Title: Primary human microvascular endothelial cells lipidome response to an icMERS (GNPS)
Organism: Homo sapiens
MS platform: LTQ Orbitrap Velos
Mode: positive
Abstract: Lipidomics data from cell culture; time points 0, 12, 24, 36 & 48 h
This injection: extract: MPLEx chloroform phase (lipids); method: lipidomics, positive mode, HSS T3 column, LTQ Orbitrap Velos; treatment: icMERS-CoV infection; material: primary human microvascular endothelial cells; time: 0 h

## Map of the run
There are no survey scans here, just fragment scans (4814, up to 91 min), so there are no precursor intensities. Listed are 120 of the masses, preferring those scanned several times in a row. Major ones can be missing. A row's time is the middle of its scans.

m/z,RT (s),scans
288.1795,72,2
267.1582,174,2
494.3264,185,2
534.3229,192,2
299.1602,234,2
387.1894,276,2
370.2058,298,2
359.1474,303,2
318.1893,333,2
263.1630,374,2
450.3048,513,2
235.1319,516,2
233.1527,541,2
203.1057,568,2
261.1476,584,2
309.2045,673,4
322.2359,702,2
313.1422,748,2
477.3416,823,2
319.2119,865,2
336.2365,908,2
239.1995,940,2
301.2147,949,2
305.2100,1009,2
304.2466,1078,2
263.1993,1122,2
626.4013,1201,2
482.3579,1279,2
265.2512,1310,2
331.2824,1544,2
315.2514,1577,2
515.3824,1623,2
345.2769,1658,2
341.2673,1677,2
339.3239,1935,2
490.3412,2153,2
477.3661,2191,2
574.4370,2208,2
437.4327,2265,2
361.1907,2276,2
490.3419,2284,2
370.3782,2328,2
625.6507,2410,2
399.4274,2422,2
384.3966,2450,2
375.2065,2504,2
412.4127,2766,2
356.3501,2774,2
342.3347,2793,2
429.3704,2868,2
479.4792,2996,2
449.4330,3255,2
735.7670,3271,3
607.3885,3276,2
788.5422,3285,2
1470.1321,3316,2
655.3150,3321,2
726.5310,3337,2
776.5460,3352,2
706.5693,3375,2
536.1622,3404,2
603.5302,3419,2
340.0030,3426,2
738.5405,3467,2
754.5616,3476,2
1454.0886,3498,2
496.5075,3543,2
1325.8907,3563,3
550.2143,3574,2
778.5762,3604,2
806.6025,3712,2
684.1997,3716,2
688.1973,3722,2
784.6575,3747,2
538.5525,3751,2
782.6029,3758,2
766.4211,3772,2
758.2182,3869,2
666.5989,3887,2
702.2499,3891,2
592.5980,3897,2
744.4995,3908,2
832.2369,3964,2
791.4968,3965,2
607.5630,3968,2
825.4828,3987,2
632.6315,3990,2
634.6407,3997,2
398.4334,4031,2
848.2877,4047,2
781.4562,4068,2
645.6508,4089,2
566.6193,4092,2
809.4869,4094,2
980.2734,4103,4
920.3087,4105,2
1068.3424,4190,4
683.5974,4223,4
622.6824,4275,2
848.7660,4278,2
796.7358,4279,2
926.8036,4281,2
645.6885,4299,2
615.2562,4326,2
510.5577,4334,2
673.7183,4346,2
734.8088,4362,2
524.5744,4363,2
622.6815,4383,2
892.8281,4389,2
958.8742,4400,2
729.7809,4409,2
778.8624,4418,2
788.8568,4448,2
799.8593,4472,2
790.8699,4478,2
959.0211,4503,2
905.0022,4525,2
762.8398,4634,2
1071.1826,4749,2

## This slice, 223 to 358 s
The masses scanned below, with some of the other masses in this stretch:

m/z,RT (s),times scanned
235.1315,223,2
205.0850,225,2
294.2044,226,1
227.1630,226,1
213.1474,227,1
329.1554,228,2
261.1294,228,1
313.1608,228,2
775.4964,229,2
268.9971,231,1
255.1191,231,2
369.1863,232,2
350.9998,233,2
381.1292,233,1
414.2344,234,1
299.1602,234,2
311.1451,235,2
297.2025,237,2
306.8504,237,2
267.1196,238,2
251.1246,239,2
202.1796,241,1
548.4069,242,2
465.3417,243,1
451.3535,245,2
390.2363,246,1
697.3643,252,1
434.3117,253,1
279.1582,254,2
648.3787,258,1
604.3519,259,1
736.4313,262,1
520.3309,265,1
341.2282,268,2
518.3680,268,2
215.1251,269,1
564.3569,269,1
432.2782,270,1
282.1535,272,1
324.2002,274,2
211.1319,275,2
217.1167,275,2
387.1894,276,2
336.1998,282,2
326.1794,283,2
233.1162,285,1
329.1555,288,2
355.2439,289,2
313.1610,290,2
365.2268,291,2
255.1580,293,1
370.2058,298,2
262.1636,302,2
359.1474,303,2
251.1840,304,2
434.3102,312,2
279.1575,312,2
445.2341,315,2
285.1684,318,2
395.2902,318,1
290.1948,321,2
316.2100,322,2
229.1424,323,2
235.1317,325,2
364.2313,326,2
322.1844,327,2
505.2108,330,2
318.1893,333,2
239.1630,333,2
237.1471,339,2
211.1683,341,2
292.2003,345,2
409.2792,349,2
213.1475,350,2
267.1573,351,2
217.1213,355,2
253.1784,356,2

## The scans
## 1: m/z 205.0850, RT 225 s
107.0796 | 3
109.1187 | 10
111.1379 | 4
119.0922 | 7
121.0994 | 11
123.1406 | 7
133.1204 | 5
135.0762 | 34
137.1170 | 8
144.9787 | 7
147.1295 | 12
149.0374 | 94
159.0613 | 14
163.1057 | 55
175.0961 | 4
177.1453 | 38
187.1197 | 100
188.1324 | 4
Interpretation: Ion formula probably C12H13O3+. A better scan would help confirm this. Some main peaks are unassigned, so the spectrum may be mixed.

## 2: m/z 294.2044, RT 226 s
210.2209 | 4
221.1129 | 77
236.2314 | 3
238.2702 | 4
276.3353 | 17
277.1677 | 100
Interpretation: Ion formula probably C17H28NO3+.

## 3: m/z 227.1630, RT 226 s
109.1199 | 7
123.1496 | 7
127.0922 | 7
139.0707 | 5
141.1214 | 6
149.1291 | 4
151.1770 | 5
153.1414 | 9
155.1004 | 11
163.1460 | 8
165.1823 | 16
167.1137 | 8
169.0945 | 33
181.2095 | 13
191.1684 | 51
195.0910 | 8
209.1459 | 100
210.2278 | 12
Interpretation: Composition C13H23O3+; not identified further. A better scan would help confirm this. Some main peaks are unassigned, so the spectrum may be mixed.

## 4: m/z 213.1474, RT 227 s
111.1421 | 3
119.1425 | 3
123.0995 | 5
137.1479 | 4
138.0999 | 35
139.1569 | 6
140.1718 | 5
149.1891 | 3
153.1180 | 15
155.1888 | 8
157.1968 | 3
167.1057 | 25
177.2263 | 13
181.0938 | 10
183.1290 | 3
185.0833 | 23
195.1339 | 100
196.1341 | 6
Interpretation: Ion formula probably C12H21O3+.

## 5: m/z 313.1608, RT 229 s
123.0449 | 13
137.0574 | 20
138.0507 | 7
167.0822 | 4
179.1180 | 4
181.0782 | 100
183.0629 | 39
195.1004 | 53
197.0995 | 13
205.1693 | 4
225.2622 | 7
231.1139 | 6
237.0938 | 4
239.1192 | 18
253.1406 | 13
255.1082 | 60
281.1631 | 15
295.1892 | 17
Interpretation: Ion formula probably C14H26NaO6+. A better scan would help confirm this. Some main peaks are unassigned, so the spectrum may be mixed.

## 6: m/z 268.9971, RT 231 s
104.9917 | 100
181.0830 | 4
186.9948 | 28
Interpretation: Probably not a sample metabolite as such: salt cluster ion, C6H9O6Na4+. A better scan would help confirm this.

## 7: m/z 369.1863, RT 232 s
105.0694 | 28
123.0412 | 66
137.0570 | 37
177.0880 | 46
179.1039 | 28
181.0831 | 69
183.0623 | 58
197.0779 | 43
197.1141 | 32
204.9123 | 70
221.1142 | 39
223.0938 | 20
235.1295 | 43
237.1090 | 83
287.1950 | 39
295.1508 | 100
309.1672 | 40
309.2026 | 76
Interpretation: By mass alone: 105.0694 C8H9+.

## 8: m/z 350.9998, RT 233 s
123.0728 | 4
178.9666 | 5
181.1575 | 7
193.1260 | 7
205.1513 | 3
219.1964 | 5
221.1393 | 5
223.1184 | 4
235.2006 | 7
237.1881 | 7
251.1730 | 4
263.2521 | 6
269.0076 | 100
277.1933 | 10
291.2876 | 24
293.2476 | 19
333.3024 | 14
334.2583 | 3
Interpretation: Probably not a sample metabolite as such: salt cluster ion, C8H12O8Na5+. A better scan would help confirm this.

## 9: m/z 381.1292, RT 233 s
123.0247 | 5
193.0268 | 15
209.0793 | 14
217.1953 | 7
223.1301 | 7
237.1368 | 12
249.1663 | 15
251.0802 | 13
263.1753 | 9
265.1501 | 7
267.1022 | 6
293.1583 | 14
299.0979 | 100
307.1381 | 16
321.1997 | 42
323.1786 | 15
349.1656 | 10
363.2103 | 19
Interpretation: Ion formula probably C20H22NaO6+. A better scan would help confirm this.

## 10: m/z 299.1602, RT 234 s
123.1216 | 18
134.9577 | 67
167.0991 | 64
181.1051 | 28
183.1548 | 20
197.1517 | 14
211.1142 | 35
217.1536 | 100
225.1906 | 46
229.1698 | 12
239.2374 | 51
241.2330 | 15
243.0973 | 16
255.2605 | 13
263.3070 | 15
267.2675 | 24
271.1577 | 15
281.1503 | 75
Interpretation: Ion formula probably C17H24NaO3+. This ion alone may not settle the call.

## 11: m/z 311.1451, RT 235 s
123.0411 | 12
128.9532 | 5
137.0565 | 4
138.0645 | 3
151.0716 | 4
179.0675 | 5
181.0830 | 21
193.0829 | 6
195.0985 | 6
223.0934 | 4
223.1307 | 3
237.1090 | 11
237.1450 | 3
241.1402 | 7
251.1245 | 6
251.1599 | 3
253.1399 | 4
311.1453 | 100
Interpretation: Ion formula probably C14H24NaO6+.
Peak assignments:
123.0411 C5H8NaO2+
137.0565 C6H10NaO2+
151.0716 C7H12NaO2+
179.0675 C8H12NaO3+
181.0830 C8H14NaO3+
193.0829 C9H14NaO3+
195.0985 C9H16NaO3+
223.0934 C10H16NaO4+ (loss of C4H8O2)
223.1307 C11H20NaO3+ (loss of C3H4O3)
237.1090 C11H18NaO4+ (loss of C3H6O2)
237.1450 C12H22NaO3+ (loss of C2H2O3)
241.1402 C11H22NaO4+ (loss of C3H2O2)
251.1245 C12H20NaO4+ (loss of C2H4O2)
253.1399 C12H22NaO4+ (loss of C2H2O2)
311.1453 C14H24NaO6+ (precursor)

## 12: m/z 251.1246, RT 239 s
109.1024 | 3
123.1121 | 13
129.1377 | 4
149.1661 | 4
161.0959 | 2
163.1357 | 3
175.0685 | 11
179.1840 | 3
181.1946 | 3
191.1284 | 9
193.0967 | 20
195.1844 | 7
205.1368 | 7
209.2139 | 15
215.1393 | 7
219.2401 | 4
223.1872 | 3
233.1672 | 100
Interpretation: Ion formula probably C12H20NaO4+. A better scan would help confirm this. Some main peaks are unassigned, so the spectrum may be mixed.

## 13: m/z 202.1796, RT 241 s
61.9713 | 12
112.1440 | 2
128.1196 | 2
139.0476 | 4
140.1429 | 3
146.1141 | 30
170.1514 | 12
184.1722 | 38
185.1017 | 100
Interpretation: Ion formula probably C11H24NO2+. Some main peaks are unassigned, so the spectrum may be mixed.

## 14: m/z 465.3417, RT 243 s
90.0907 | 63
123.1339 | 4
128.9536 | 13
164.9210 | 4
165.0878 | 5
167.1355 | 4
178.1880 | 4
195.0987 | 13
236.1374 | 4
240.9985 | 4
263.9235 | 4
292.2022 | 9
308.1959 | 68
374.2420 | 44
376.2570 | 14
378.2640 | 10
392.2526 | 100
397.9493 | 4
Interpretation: By mass alone: 90.0907 C4H12NO+. Tentative formulas, best first: C25H45N4O4+, score 0.34.

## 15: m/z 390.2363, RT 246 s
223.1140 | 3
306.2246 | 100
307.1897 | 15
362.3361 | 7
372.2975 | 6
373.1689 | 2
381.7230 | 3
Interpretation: Composition C21H32N3O4+; not identified further. A better scan would help confirm this. Some main peaks are unassigned, so the spectrum may be mixed.

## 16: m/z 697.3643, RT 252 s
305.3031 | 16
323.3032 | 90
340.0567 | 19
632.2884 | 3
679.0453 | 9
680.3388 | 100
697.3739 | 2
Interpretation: Mass differences fit NH3 to 680.3388. Tentative formulas, best first: C36H54N2NaO10+, score 0.42.

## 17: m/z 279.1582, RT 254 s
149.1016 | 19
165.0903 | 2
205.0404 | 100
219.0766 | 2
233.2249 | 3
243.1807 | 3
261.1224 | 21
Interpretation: Ion formula probably C16H23O4+. A better scan would help confirm this. Some main peaks are unassigned, so the spectrum may be mixed.

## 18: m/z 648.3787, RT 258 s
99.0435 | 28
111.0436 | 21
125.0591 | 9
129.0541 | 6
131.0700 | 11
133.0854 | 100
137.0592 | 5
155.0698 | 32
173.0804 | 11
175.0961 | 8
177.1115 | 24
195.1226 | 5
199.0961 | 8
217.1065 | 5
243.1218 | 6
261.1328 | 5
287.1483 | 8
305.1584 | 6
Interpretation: C28H58NO15+; most likely C28H54O15 as [M+NH4]+. No structure assigned.
Peak assignments:
99.0435 C5H7O2+
111.0436 C6H7O2+
125.0591 C7H9O2+
129.0541 C6H9O3+
131.0700 C6H11O3+
133.0854 C6H13O3+
137.0592 C8H9O2+
155.0698 C8H11O3+
173.0804 C8H13O4+
175.0961 C8H15O4+
177.1115 C8H17O4+
195.1226 C8H19O5+
199.0961 C10H15O4+
217.1065 C10H17O5+
243.1218 C12H19O5+
261.1328 C12H21O6+
287.1483 C14H23O6+
305.1584 C14H25O7+

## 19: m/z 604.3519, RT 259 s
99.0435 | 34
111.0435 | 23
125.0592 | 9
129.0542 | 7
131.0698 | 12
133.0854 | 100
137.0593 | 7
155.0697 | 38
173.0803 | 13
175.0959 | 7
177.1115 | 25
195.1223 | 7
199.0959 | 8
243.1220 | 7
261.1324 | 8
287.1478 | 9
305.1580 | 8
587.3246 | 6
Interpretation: C26H54NO14+; most likely C26H50O14 as [M+NH4]+. No structure assigned.
Peak assignments:
99.0435 C5H7O2+
111.0435 C6H7O2+
125.0592 C7H9O2+
129.0542 C6H9O3+
131.0698 C6H11O3+
133.0854 C6H13O3+
137.0593 C8H9O2+
155.0697 C8H11O3+
173.0803 C8H13O4+
175.0959 C8H15O4+
177.1115 C8H17O4+
195.1223 C8H19O5+
199.0959 C10H15O4+
243.1220 C12H19O5+
261.1324 C12H21O6+
287.1478 C14H23O6+
305.1580 C14H25O7+
587.3246 C26H51O14+ (loss of NH3)

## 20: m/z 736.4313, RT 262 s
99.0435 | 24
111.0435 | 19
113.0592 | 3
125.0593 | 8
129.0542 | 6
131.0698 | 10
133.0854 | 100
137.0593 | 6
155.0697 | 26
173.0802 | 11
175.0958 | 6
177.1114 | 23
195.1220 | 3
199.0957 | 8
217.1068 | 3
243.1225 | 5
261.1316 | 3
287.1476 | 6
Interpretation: Ion formula probably C32H66NO17+.
Peak assignments:
99.0435 C5H7O2+
111.0435 C6H7O2+
125.0593 C7H9O2+
129.0542 C6H9O3+
131.0698 C6H11O3+
133.0854 C6H13O3+
137.0593 C8H9O2+
155.0697 C8H11O3+
173.0802 C8H13O4+
175.0958 C8H15O4+
177.1114 C8H17O4+
199.0957 C10H15O4+
243.1225 C12H19O5+
287.1476 C14H23O6+

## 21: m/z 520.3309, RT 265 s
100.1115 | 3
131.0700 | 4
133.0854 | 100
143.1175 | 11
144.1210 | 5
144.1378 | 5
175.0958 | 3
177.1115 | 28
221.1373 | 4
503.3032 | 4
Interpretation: [M+NH4]+ of C22H46O12, probably undecaethylene glycol, OCCOCCOCCOCCOCCOCCOCCOCCOCCOCCOCCO.
Ranked candidates for C22H46O12 [M+NH4]+:
undecaethylene glycol, OCCOCCOCCOCCOCCOCCOCCOCCOCCOCCOCCO, p=0.86
not listed, p=0.14
Peak assignments:
131.0700 C6H11O3+
133.0854 C6H13O3+ (piece *CCOCCOCCO)
177.1115 C8H17O4+ (piece *CCOCCOCCOCCO)
221.1373 C10H21O5+ (piece *CCOCCOCCOCCOCCO)
503.3032 C22H47O12+ (loss of NH3)

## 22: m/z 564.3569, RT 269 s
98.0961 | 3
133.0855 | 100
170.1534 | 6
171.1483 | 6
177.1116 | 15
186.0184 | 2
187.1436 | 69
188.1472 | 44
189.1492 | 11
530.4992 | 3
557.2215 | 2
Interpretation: Tentatively dodecaethylene glycol, OCCOCCOCCOCCOCCOCCOCCOCCOCCOCCOCCOCCO (C24H50O13, [M+NH4]+).

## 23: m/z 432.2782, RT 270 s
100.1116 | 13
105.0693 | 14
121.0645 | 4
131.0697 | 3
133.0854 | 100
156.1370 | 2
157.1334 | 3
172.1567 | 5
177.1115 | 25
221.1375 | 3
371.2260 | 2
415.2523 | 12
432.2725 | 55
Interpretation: Mass differences fit NH3 to 415.2523. By mass alone: 133.0854 C6H13O3+, 105.0693 C8H9+, 100.1116 C6H14N+.

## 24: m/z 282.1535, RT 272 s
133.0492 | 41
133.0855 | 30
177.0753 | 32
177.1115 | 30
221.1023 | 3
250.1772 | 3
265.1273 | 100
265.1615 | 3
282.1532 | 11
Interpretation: Tentatively 1,3,6,9,12,15-hexaoxacycloheptadecan-2-one, O=C1OCCOCCOCCOCCOCCO1 (C11H20O7, [M+NH4]+). Class: Organic carbonic acids and derivatives.
Ranked candidates for C11H20O7 [M+NH4]+:
1,3,6,9,12,15-hexaoxacycloheptadecan-2-one, O=C1OCCOCCOCCOCCOCCO1, p=0.69
1,3,6,9,12,15-hexaoxacycloheptadecan-4-one, O=C1COCCOCCOCCOCCOCO1, p=0.03
not listed, p=0.28
Peak assignments:
133.0492 C5H9O4+
133.0855 C6H13O3+
177.0753 C7H13O5+
177.1115 C8H17O4+
265.1273 C11H21O7+ (loss of NH3)
282.1532 C11H24NO7+ (precursor)

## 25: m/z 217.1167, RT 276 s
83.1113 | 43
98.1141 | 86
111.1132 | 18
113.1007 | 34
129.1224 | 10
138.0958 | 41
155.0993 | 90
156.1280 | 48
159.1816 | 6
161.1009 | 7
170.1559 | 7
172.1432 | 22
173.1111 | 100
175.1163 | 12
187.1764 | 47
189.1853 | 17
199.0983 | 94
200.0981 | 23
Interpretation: Ion formula probably C9H17N2O4+. A better scan would help confirm this. Some main peaks are unassigned, so the spectrum may be mixed.

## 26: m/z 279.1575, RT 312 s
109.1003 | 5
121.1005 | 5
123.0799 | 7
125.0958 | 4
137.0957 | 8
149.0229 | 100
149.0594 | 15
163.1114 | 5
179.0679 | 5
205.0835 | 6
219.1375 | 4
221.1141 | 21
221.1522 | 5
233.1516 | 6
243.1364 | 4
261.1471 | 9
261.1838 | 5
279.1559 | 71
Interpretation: C16H23O4+; most likely C16H22O4 as [M+H]+. No structure assigned.
Peak assignments:
109.1003 C8H13+
121.1005 C9H13+
123.0799 C8H11O+
137.0957 C9H13O+
149.0229 C8H5O3+
149.0594 C9H9O2+
163.1114 C11H15O+
221.1522 C14H21O2+ (loss of C2H2O2)
233.1516 C15H21O2+ (loss of CH2O2)
243.1364 C16H19O2+ (loss of 2 H2O)
261.1471 C16H21O3+ (loss of H2O)
279.1559 C16H23O4+ (precursor)

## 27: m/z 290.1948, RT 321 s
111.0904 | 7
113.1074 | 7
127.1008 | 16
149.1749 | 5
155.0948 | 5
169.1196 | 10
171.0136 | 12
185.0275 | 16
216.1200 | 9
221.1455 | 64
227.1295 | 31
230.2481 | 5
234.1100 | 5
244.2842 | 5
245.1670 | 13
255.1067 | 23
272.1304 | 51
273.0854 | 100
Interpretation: By mass alone: 113.1074 C6H13N2+, 111.0904 C6H11N2+.

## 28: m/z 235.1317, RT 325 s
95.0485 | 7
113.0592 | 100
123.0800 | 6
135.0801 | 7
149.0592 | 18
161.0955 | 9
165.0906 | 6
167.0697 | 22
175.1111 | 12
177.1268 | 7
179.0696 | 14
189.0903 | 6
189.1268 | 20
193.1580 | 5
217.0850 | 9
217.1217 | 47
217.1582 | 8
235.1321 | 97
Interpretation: Composition C14H19O3+; not identified further.
Peak assignments:
95.0485 C6H7O+
113.0592 C6H9O2+
123.0800 C8H11O+
135.0801 C9H11O+
149.0592 C9H9O2+ (loss of C5H10O)
161.0955 C11H13O+ (loss of C3H6O2)
165.0906 C10H13O2+ (loss of C4H6O)
167.0697 C9H11O3+ (loss of C5H8)
175.1111 C12H15O+ (loss of C2H4O2)
177.1268 C12H17O+ (loss of C2H2O2)
179.0696 C10H11O3+ (loss of C4H8)
189.0903 C12H13O2+ (loss of C2H6O)
189.1268 C13H17O+ (loss of CH2O2)
217.1217 C14H17O2+ (loss of H2O)
235.1321 C14H19O3+ (precursor)

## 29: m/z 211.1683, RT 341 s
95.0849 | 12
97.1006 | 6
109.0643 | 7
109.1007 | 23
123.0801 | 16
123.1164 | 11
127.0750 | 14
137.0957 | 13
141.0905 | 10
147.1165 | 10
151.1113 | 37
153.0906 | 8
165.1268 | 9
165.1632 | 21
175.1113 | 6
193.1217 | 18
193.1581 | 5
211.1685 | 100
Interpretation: Composition C13H23O2+; not identified further.
Peak assignments:
95.0849 C7H11+
97.1006 C7H13+
109.0643 C7H9O+
109.1007 C8H13+
123.0801 C8H11O+ (loss of C5H12O)
123.1164 C9H15+ (loss of C4H8O2)
127.0750 C7H11O2+ (loss of C6H12)
137.0957 C9H13O+ (loss of C4H10O)
141.0905 C8H13O2+ (loss of C5H10)
147.1165 C11H15+
151.1113 C10H15O+ (loss of C3H8O)
153.0906 C9H13O2+ (loss of C4H10)
165.1268 C11H17O+ (loss of C2H6O)
165.1632 C12H21+ (loss of CH2O2)
193.1581 C13H21O+ (loss of H2O)
211.1685 C13H23O2+ (precursor)

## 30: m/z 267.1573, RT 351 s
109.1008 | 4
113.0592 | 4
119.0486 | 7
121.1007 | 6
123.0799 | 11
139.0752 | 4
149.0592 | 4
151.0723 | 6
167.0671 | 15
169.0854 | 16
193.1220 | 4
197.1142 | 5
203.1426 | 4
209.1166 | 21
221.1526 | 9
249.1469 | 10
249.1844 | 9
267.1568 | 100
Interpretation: Composition C15H23O4+; not identified further.
Peak assignments:
109.1008 C8H13+
113.0592 C6H9O2+
119.0486 C8H7O+
121.1007 C9H13+
123.0799 C8H11O+
139.0752 C8H11O2+
149.0592 C9H9O2+
169.0854 C9H13O3+ (loss of C6H10O)
193.1220 C12H17O2+ (loss of C3H6O2)
203.1426 C14H19O+ (loss of CH2O2 + H2O)
209.1166 C12H17O3+ (loss of C3H6O)
221.1526 C14H21O2+ (loss of CH2O2)
249.1469 C15H21O3+ (loss of H2O)
267.1568 C15H23O4+ (precursor)

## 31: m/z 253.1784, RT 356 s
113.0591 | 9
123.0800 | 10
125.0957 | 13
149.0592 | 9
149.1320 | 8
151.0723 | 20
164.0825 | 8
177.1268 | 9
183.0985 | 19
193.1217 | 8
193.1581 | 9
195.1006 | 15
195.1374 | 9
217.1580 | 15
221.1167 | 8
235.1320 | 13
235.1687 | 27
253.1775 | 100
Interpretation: C15H25O3+; most likely C15H24O3 as [M+H]+. No structure assigned.
Peak assignments:
113.0591 C6H9O2+
123.0800 C8H11O+
125.0957 C8H13O+
149.1320 C11H17+
164.0825 C10H12O2+•
177.1268 C12H17O+ (loss of C3H8O2)
193.1217 C12H17O2+ (loss of C3H8O)
193.1581 C13H21O+ (loss of C2H4O2)
195.1006 C11H15O3+ (loss of C4H10)
195.1374 C12H19O2+ (loss of C3H6O)
217.1580 C15H21O+ (loss of 2 H2O)
235.1687 C15H23O2+ (loss of H2O)
253.1775 C15H25O3+ (precursor)

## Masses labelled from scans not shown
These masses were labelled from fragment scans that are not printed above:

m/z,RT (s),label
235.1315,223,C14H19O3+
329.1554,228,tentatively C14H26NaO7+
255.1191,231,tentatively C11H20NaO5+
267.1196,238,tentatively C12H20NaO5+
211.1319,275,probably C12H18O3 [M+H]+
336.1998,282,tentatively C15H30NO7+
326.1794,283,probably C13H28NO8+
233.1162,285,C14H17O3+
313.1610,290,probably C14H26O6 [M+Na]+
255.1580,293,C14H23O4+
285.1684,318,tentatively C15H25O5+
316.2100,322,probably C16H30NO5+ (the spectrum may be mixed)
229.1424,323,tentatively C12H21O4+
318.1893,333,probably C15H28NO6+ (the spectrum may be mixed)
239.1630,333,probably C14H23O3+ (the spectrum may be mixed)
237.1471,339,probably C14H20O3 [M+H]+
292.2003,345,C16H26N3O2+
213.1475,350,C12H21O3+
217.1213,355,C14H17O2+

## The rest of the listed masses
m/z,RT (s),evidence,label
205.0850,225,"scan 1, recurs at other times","tentatively C12H13O3+ (the spectrum may be mixed) (perhaps background, or a peak's tail)"
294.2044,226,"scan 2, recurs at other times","tentatively C17H28NO3+ (perhaps background, or a peak's tail)"
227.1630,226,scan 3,probably C13H23O3+ (the spectrum may be mixed)
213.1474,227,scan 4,tentatively C12H21O3+
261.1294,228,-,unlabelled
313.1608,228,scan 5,tentatively C14H26NaO6+ (the spectrum may be mixed)
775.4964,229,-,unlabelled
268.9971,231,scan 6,probably a salt cluster ion
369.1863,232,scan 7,unlabelled
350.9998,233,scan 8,probably a salt cluster ion
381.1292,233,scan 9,tentatively C20H22NaO6+
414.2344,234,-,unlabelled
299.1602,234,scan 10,tentatively C17H24NaO3+
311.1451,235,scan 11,tentatively C14H24NaO6+
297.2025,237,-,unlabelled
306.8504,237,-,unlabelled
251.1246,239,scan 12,tentatively C12H20NaO4+ (the spectrum may be mixed)
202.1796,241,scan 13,tentatively C11H24NO2+ (the spectrum may be mixed)
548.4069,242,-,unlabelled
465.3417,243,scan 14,unlabelled
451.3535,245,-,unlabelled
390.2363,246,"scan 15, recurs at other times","probably C21H32N3O4+ (the spectrum may be mixed) (perhaps background, or a peak's tail)"
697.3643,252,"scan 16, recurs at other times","unlabelled (perhaps background, or a peak's tail)"
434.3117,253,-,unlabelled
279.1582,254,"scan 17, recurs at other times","tentatively C16H23O4+ (the spectrum may be mixed) (perhaps background, or a peak's tail)"
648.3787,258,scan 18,probably C28H54O15 [M+NH4]+
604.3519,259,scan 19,probably C26H50O14 [M+NH4]+
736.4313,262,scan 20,tentatively C32H66NO17+
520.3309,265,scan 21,"likely undecaethylene glycol, C22H46O12 [M+NH4]+, usually a lab contaminant"
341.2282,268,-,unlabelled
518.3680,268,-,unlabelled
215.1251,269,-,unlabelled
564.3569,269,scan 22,"tentatively dodecaethylene glycol, C24H50O13 [M+NH4]+, usually a lab contaminant"
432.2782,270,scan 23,unlabelled
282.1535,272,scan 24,"tentatively 1,3,6,9,12,15-hexaoxacycloheptadecan-2-one, C11H20O7 [M+NH4]+, usually a lab contaminant"
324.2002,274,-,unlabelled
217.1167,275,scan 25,tentatively C9H17N2O4+ (the spectrum may be mixed)
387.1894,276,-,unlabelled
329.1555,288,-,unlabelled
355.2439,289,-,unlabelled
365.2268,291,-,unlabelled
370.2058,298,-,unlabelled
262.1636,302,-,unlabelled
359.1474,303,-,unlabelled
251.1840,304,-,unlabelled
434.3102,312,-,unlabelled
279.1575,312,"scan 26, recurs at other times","probably C16H22O4 [M+H]+ (perhaps background, or a peak's tail)"
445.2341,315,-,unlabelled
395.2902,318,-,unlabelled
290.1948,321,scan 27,unlabelled
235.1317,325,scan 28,C14H19O3+
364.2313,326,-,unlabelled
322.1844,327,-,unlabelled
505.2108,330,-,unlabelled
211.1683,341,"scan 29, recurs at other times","C13H23O2+ (perhaps background, or a peak's tail)"
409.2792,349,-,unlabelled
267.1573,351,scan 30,C15H23O4+
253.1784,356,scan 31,probably C15H24O3 [M+H]+